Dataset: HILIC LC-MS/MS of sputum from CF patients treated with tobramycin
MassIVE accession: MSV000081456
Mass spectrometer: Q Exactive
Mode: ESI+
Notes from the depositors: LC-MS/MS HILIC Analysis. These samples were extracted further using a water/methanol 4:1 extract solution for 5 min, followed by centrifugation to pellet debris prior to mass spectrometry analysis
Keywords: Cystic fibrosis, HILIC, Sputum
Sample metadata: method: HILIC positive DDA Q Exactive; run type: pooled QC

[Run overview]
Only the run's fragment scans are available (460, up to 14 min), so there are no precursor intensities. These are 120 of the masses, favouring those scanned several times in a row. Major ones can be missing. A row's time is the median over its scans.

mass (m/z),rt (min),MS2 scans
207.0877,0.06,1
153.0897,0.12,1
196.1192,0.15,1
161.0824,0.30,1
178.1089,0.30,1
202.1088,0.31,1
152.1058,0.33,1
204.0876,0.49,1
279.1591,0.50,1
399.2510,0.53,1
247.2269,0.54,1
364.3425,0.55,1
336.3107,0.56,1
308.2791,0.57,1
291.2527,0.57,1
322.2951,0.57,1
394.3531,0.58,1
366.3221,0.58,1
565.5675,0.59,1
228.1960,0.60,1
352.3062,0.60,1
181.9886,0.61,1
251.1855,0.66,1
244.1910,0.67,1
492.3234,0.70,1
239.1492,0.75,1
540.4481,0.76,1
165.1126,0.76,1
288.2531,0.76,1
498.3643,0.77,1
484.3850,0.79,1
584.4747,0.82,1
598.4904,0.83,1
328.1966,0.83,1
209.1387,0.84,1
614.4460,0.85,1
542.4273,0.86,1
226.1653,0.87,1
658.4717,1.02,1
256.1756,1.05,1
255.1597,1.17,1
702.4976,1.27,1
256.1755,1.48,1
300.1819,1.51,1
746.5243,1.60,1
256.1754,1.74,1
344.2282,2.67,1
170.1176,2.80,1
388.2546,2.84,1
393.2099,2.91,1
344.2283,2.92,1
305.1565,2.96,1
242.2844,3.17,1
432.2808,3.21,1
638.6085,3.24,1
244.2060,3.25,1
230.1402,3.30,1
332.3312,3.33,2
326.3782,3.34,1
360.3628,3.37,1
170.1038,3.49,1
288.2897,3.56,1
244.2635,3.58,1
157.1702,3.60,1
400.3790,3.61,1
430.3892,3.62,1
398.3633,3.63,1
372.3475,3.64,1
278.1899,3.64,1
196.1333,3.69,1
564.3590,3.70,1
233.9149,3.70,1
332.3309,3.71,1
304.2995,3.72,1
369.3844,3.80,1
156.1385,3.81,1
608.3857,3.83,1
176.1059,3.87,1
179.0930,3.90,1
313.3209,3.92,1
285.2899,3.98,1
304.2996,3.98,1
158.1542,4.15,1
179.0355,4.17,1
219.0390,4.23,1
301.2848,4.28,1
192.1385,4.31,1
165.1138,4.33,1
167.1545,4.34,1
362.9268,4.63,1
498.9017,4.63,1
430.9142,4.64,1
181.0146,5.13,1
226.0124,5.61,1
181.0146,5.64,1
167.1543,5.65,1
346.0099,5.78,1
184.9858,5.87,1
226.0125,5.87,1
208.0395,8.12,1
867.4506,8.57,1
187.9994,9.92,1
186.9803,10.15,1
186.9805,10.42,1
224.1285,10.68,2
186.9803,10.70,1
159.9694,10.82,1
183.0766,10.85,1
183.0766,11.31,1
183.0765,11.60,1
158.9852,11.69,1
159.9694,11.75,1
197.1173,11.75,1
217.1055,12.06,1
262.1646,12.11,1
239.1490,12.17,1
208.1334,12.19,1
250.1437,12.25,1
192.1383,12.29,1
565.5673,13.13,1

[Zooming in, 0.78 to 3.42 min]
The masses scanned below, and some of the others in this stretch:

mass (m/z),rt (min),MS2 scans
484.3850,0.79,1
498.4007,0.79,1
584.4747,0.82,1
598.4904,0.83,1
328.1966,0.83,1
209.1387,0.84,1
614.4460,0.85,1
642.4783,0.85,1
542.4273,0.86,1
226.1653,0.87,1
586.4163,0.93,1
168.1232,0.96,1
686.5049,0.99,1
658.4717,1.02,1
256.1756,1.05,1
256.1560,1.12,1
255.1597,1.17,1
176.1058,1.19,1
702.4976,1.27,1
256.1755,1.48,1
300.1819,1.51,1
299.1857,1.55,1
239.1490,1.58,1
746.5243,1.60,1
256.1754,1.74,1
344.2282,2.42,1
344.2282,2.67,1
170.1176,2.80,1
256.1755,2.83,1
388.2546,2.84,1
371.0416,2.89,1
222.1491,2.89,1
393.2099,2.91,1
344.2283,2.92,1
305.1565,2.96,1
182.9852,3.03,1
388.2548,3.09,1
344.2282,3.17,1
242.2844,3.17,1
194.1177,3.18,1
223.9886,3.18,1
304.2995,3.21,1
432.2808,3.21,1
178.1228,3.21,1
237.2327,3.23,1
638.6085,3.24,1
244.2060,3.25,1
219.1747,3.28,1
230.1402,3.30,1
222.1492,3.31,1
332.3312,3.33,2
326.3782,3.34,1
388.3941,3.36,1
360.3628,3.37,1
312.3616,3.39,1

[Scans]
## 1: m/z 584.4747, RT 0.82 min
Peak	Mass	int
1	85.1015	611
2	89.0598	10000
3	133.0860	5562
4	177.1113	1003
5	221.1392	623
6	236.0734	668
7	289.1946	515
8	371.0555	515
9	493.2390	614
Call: Tentatively CCCCCCCCCCCCCCOCCOCCOCCOCCOCCOCCOCCOCCO or a related isomer (C30H62O9, [M+NH4]+). Class: Organooxygen compounds.
Assigned peaks: 221.1392 C10H21O5+; 177.1113 C8H17O4+; 133.0860 C6H13O3+; 89.0598 C4H9O2+; 85.1015 C6H13+

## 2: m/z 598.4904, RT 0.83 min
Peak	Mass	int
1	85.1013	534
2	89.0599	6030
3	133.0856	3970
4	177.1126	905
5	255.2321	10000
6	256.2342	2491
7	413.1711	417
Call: C31H68NO9+; most likely C31H64O9 as [M+NH4]+. No structure assigned.
Assigned peaks: 255.2321 C16H31O2+; 85.1013 C6H13+
Chance of each structure for C31H64O9 [M+NH4]+: CCCCCCCCCCCCCCCOCCOCCOCCOCCOCCOCCOCCOCCO 0.39; CCCCCCCCCCCCOCCOCCOCCOCCOCCOCCOCCOCCOC(C)C 0.04; none of these 0.57

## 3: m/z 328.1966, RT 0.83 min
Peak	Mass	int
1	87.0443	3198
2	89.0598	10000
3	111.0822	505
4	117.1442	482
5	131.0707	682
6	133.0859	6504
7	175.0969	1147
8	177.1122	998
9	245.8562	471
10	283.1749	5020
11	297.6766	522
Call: [M+NH4]+ of C13H26O8, probably O=COCCOCCOCCOCCOCCOCCO. Class: Carboxylic acids and derivatives.
Assigned peaks: 283.1749 C12H27O7+ (loss of CH3NO); 177.1122 C8H17O4+ (loss of C5H13NO4); 175.0969 C8H15O4+; 133.0859 C6H13O3+ (loss of C7H17NO5); 131.0707 C6H11O3+; 89.0598 C4H9O2+; 87.0443 C4H7O2+
Chance of each structure for C13H26O8 [M+NH4]+: O=COCCOCCOCCOCCOCCOCCO 0.72; none of these 0.28

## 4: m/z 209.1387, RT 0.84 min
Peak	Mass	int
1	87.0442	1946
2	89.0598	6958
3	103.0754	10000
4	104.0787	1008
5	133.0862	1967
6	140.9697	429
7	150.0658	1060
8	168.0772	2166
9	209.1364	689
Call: [M+H]+ of C9H20O5, probably COCCOCCOCCOCCO. Class: Organooxygen compounds.
Assigned peaks: 209.1364 C9H21O5+ precursor; 133.0862 C6H13O3+ (loss of C3H8O2); 103.0754 C5H11O2+ (loss of C4H10O3); 89.0598 C4H9O2+ (loss of C5H12O3); 87.0442 C4H7O2+
Chance of each structure for C9H20O5 [M+H]+: COCCOCCOCCOCCO 0.80; none of these 0.20

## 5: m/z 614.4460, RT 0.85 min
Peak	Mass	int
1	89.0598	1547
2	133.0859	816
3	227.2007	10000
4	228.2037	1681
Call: Tentatively CCCCCCCCCCCC(=O)OCCOCCOCCOCCOCCOCCOCCOCCOCCO or a related isomer (C30H60O11, [M+NH4]+). Class: Fatty Acyls.
Assigned peaks: 227.2007 C14H27O2+; 133.0859 C6H13O3+; 89.0598 C4H9O2+

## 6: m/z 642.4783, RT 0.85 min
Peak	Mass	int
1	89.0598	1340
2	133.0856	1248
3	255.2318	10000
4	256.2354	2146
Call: Tentatively CCCCCCCCCCCCCC(=O)OCCOCCOCCOCCOCCOCCOCCOCCOCCO or a related isomer (C32H64O11, [M+NH4]+). Class: Fatty Acyls.
Assigned peaks: 255.2318 C16H31O2+; 133.0856 C6H13O3+; 89.0598 C4H9O2+

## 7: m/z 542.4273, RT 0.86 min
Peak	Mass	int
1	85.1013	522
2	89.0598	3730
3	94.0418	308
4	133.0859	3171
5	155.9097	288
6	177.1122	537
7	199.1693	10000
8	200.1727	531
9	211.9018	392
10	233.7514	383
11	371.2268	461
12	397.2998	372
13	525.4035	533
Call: C27H60NO9+; most likely C27H56O9 as [M+NH4]+. No structure assigned. Class: Organooxygen compounds.
Assigned peaks: 371.2268 C16H35O9+ (loss of C11H25N); 199.1693 C12H23O2+; 177.1122 C8H17O4+; 133.0859 C6H13O3+; 89.0598 C4H9O2+; 85.1013 C6H13+

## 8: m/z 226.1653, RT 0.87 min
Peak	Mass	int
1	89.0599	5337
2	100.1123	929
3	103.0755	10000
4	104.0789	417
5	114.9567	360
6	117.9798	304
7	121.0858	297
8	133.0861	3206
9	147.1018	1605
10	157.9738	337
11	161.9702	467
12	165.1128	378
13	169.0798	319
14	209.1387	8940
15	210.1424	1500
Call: Appears at about the same time as scan 4, and the two masses fit one molecule, C9H20O5, as [M+H]+ there and [M+NH4]+ here. [M+NH4]+ of C9H20O5, probably COCCOCCOCCOCCO. Class: Organooxygen compounds.
Assigned peaks: 209.1387 C9H21O5+ (loss of NH3); 147.1018 C7H15O3+; 133.0861 C6H13O3+; 103.0755 C5H11O2+; 89.0599 C4H9O2+
Chance of each structure for C9H20O5 [M+NH4]+: COCCOCCOCCOCCO 0.81; none of these 0.19

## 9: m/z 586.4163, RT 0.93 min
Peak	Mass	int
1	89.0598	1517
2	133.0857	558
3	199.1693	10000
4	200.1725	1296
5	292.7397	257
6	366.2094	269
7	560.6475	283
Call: [M+NH4]+ of C28H56O11, probably CCCCCCCCCC(=O)OCCOCCOCCOCCOCCOCCOCCOCCOCCO. Class: Fatty Acyls.
Assigned peaks: 199.1693 C12H23O2+; 133.0857 C6H13O3+; 89.0598 C4H9O2+
Chance of each structure for C28H56O11 [M+NH4]+: CCCCCCCCCC(=O)OCCOCCOCCOCCOCCOCCOCCOCCOCCO 0.72; none of these 0.28

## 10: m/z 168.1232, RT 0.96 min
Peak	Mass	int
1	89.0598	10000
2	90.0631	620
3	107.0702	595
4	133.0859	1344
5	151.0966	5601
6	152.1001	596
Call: Tentatively Triethylene glycol, OCCOCCOCCO (C6H14O4, [M+NH4]+). Class: Organooxygen compounds.
Assigned peaks: 151.0966 C6H15O4+ (loss of NH3); 133.0859 C6H13O3+ (loss of H2O + NH3); 107.0702 C4H11O3+ (loss of C2H7NO); 89.0598 C4H9O2+
Chance of each structure for C6H14O4 [M+NH4]+: Triethylene glycol, OCCOCCOCCO 0.52; none of these 0.48

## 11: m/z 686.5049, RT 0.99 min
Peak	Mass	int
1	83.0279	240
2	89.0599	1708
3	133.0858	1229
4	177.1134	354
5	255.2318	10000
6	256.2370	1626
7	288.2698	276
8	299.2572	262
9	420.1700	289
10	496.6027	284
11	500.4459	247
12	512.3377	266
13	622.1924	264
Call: Tentatively CCCCCCCCCCCCCC(=O)OCCOCCOCCOCCOCCOCCOCCOCCOCCOCCO or a related isomer (C34H68O12, [M+NH4]+). Class: Fatty Acyls.
Assigned peaks: 255.2318 C16H31O2+; 133.0858 C6H13O3+; 89.0599 C4H9O2+

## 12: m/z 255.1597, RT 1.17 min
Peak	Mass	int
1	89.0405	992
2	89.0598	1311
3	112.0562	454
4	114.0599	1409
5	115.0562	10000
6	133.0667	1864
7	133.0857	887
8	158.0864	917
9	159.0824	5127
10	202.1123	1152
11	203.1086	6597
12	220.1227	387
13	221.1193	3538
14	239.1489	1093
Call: Fragments with one fitting formula: 133.0857 C6H13O3+, 89.0598 C4H9O2+. Formula: undetermined. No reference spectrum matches.

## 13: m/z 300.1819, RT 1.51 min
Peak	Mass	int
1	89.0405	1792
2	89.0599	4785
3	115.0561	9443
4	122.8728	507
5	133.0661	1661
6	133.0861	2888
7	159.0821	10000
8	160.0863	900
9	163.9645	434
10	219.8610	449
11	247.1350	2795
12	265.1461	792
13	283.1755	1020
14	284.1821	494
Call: Fragments with one fitting formula: 133.0861 C6H13O3+, 89.0599 C4H9O2+. Formula: undetermined. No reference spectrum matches.

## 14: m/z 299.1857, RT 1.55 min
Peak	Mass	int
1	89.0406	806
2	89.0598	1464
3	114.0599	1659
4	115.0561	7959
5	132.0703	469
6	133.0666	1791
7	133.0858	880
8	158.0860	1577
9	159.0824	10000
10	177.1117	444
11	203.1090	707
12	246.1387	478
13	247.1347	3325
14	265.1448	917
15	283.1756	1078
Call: Fragments with one fitting formula: 133.0858 C6H13O3+, 89.0598 C4H9O2+. Formula: undetermined. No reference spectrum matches.

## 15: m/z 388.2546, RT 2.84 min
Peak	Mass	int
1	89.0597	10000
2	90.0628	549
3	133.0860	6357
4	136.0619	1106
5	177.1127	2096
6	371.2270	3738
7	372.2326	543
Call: [M+NH4]+ of C16H34O9, probably Octaethylene glycol, OCCOCCOCCOCCOCCOCCOCCOCCO. Class: Organooxygen compounds.
Assigned peaks: 371.2270 C16H35O9+ (loss of NH3); 177.1127 C8H17O4+; 133.0860 C6H13O3+; 89.0597 C4H9O2+
Chance of each structure for C16H34O9 [M+NH4]+: Octaethylene glycol, OCCOCCOCCOCCOCCOCCOCCOCCO 0.70; none of these 0.30

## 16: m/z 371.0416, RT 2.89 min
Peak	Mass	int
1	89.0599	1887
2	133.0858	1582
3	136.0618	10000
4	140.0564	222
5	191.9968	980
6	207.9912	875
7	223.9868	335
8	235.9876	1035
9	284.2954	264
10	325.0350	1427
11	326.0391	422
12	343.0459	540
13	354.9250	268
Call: Neutral losses: CH2O2 to 325.0350. Fragments with one fitting formula: 136.0618 C5H6N5+, 133.0858 C6H13O3+, 89.0599 C4H9O2+. Formula: undetermined. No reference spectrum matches.

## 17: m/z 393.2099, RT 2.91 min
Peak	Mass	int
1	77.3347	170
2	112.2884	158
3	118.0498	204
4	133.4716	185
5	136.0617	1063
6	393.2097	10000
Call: Appears at about the same time as scan 15, and the two masses fit one molecule, C16H34O9, as [M+NH4]+ there and [M+Na]+ here. The ion is then C16H34NaO9+.

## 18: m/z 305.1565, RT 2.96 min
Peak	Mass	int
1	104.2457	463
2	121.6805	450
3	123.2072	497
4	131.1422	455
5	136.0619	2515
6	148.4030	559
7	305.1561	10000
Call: Tentative composition C12H26NaO7+. This ion alone may not settle the call.

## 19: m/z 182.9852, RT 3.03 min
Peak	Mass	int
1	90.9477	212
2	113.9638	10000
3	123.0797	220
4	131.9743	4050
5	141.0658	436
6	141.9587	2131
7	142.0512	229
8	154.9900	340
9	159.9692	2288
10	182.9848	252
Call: Reads as inorganic or metal-containing ion.

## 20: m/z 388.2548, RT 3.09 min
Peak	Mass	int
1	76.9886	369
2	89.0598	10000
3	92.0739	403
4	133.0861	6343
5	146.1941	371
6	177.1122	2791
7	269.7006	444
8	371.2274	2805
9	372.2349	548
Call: [M+NH4]+ of C16H34O9, probably Octaethylene glycol, OCCOCCOCCOCCOCCOCCOCCOCCO. Class: Organooxygen compounds.
Assigned peaks: 371.2274 C16H35O9+ (loss of NH3); 177.1122 C8H17O4+; 133.0861 C6H13O3+; 89.0598 C4H9O2+
Chance of each structure for C16H34O9 [M+NH4]+: Octaethylene glycol, OCCOCCOCCOCCOCCOCCOCCOCCO 0.70; none of these 0.30

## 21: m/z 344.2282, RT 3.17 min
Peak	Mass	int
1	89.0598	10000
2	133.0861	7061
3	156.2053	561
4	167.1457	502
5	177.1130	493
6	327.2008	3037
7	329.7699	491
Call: Tentatively heptaethylene glycol, OCCOCCOCCOCCOCCOCCOCCO (C14H30O8, [M+NH4]+). Class: Organooxygen compounds.
Assigned peaks: 327.2008 C14H31O8+ (loss of NH3); 177.1130 C8H17O4+; 133.0861 C6H13O3+; 89.0598 C4H9O2+
Chance of each structure for C14H30O8 [M+NH4]+: heptaethylene glycol, OCCOCCOCCOCCOCCOCCOCCO 0.66; none of these 0.34

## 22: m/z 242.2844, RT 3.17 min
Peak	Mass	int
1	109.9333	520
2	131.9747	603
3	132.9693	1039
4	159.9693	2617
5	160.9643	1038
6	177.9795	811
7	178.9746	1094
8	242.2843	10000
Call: Reads as inorganic or metal-containing ion.

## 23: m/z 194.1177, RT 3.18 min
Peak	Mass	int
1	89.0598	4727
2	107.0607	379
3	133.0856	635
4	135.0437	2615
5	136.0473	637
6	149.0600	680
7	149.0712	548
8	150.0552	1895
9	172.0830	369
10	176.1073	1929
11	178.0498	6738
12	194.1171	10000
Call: C11H16NO2+; most likely C11H15NO2 as [M+H]+. No structure assigned. A better scan would help confirm this.
Assigned peaks: 194.1171 C11H16NO2+ precursor; 176.1073 C11H14NO+ (loss of H2O); 150.0552 C8H8NO2+ (loss of C3H8); 149.0600 C9H9O2+ (loss of C2H7N); 135.0437 C8H7O2+ (loss of C3H9N)

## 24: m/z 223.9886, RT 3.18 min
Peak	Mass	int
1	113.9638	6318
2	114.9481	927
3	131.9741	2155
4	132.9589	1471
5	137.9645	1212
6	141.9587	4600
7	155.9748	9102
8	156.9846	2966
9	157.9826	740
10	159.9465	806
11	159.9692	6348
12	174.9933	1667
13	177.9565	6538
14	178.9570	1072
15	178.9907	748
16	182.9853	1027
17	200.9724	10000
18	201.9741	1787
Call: Reads as inorganic or metal-containing ion.

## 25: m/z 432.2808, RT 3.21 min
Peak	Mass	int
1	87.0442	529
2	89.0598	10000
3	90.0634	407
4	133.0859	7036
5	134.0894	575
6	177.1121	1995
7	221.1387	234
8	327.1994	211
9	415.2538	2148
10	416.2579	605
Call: [M+NH4]+ of C18H38O10, probably Nonaethylene glycol, OCCOCCOCCOCCOCCOCCOCCOCCOCCO. Class: Organooxygen compounds.
Assigned peaks: 415.2538 C18H39O10+ (loss of NH3); 177.1121 C8H17O4+; 133.0859 C6H13O3+; 89.0598 C4H9O2+; 87.0442 C4H7O2+
Chance of each structure for C18H38O10 [M+NH4]+: Nonaethylene glycol, OCCOCCOCCOCCOCCOCCOCCOCCOCCO 0.88; none of these 0.12

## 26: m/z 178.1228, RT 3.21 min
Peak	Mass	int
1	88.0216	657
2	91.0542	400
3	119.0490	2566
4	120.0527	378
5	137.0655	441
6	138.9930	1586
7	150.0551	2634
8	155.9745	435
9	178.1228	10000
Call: Composition C11H16NO+; not identified further.

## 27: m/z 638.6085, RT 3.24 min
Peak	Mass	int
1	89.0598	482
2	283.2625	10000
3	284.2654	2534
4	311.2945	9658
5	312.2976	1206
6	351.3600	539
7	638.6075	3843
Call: Tentative composition C40H80NO4+.
Assigned peaks: 638.6075 C40H80NO4+ precursor; 311.2945 C20H39O2+; 283.2625 C18H35O2+

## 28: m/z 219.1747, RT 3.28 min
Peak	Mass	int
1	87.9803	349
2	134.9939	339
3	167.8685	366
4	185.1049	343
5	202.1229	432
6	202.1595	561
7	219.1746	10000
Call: Tentative composition C15H23O+. A better scan would help confirm this.

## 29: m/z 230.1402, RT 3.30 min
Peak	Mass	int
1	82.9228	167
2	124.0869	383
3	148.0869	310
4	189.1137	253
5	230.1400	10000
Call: Tentative composition C12H16N5+.
Assigned peaks: 230.1400 C12H16N5+ precursor; 189.1137 C10H13N4+ (loss of C2H3N); 148.0869 C8H10N3+ (loss of C4H6N2); 124.0869 C6H10N3+ (loss of C6H6N2)

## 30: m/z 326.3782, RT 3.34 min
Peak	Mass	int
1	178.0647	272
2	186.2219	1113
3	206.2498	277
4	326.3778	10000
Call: Likely Didecyl-dimethylammonium, CCCCCCCCCC[N+](C)(C)CCCCCCCCCC or a close isomer (C22H48N, [M]+). Class: Organonitrogen compounds.
Assigned peaks: 326.3778 C22H48N+ precursor; 186.2219 C12H28N+ (loss of C10H20)

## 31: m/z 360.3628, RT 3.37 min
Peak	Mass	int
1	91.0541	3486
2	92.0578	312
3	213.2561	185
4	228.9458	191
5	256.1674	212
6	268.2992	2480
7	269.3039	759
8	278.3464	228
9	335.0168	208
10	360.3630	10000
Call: Tentative formulas, best first: C25H46N+, score 0.77. If C25H46N+: assigned ions: 268.2992 C18H38N+, 91.0541 C7H7+. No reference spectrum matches.

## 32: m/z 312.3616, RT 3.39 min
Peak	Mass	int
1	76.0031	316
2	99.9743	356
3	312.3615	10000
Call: Tentative composition C21H46N+. A better scan would help confirm this.

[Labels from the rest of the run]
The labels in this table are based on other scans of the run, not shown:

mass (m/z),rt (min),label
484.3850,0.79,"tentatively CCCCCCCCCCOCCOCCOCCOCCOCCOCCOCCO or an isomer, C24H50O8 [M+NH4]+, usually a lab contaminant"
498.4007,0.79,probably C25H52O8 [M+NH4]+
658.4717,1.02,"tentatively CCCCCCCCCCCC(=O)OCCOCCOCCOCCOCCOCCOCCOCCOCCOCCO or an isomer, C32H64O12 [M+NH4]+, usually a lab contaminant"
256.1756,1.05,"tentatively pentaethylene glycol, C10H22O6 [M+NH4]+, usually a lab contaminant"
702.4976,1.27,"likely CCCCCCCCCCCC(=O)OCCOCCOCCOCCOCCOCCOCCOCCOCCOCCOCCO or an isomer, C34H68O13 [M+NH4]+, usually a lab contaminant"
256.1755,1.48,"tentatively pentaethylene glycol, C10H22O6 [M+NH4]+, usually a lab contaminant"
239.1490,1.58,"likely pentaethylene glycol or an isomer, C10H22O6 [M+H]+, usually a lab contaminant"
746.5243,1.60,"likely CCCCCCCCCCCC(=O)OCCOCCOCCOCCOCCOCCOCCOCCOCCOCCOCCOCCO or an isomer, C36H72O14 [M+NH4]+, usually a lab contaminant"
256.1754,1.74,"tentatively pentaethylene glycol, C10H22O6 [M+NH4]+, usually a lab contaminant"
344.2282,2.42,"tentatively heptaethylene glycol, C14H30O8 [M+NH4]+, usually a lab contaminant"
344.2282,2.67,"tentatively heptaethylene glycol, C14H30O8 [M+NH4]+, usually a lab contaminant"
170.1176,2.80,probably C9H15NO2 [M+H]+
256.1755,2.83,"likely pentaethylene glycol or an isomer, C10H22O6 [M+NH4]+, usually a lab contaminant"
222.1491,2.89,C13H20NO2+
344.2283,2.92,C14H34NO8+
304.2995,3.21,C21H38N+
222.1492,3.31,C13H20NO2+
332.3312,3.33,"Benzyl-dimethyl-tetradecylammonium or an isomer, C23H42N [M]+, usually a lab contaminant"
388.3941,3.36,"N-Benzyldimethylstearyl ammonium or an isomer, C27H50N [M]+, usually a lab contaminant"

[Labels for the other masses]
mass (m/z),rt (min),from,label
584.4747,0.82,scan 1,"tentatively CCCCCCCCCCCCCCOCCOCCOCCOCCOCCOCCOCCOCCO or an isomer, C30H62O9 [M+NH4]+, usually a lab contaminant"
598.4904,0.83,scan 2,probably C31H64O9 [M+NH4]+
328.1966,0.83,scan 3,"likely O=COCCOCCOCCOCCOCCOCCO, C13H26O8 [M+NH4]+, usually a lab contaminant"
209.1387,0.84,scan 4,"likely COCCOCCOCCOCCO, C9H20O5 [M+H]+, usually a lab contaminant"
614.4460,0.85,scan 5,"tentatively CCCCCCCCCCCC(=O)OCCOCCOCCOCCOCCOCCOCCOCCOCCO or an isomer, C30H60O11 [M+NH4]+, usually a lab contaminant"
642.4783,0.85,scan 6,"tentatively CCCCCCCCCCCCCC(=O)OCCOCCOCCOCCOCCOCCOCCOCCOCCO or an isomer, C32H64O11 [M+NH4]+, usually a lab contaminant"
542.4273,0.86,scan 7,probably C27H56O9 [M+NH4]+
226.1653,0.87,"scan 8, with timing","probably [M+NH4]+ of the molecule that gives 209.1387 (likely COCCOCCOCCOCCO), usually a lab contaminant"
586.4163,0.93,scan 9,"likely CCCCCCCCCC(=O)OCCOCCOCCOCCOCCOCCOCCOCCOCCO, C28H56O11 [M+NH4]+, usually a lab contaminant"
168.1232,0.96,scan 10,"tentatively Triethylene glycol, C6H14O4 [M+NH4]+, usually a lab contaminant"
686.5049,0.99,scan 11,"tentatively CCCCCCCCCCCCCC(=O)OCCOCCOCCOCCOCCOCCOCCOCCOCCOCCO or an isomer, C34H68O12 [M+NH4]+, usually a lab contaminant"
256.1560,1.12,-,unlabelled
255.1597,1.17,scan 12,unlabelled
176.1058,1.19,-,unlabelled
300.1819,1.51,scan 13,unlabelled
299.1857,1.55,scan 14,unlabelled
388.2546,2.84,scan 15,"likely Octaethylene glycol, C16H34O9 [M+NH4]+, usually a lab contaminant"
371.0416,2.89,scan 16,unlabelled
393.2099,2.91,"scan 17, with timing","probably [M+Na]+ of the molecule that gives 388.2546 (likely Octaethylene glycol), usually a lab contaminant"
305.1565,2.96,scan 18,tentatively C12H26NaO7+
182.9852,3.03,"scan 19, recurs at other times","probably an inorganic or metal-containing ion (perhaps background, or a peak's tail)"
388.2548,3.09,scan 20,"likely Octaethylene glycol, C16H34O9 [M+NH4]+, usually a lab contaminant"
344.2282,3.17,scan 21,"tentatively heptaethylene glycol, C14H30O8 [M+NH4]+, usually a lab contaminant"
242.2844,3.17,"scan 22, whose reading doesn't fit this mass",unlabelled
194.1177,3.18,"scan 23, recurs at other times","probably C11H15NO2 [M+H]+ (perhaps background, or a peak's tail)"
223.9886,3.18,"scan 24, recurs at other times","probably an inorganic or metal-containing ion (perhaps background, or a peak's tail)"
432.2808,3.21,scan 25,"likely Nonaethylene glycol, C18H38O10 [M+NH4]+, usually a lab contaminant"
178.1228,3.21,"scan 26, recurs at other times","probably C11H16NO+ (perhaps background, or a peak's tail)"
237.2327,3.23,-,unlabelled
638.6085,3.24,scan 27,tentatively C40H80NO4+
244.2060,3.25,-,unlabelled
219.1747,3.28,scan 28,tentatively C15H23O+
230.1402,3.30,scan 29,tentatively C12H16N5+
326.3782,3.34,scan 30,"likely Didecyl-dimethylammonium or an isomer, C22H48N [M]+, usually a lab contaminant"
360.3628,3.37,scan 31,unlabelled
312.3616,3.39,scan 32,tentatively C21H46N+

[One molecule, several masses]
- At 0.84 min, 2 masses probably come from one molecule, likely COCCOCCOCCOCCO (C9H20O5), usually a lab contaminant: 209.1387 [M+H]+ and 226.1653 [M+NH4]+.
- At 2.84 min, 2 masses probably come from one molecule, likely Octaethylene glycol (C16H34O9), usually a lab contaminant: 388.2546 [M+NH4]+ and 393.2099 [M+Na]+.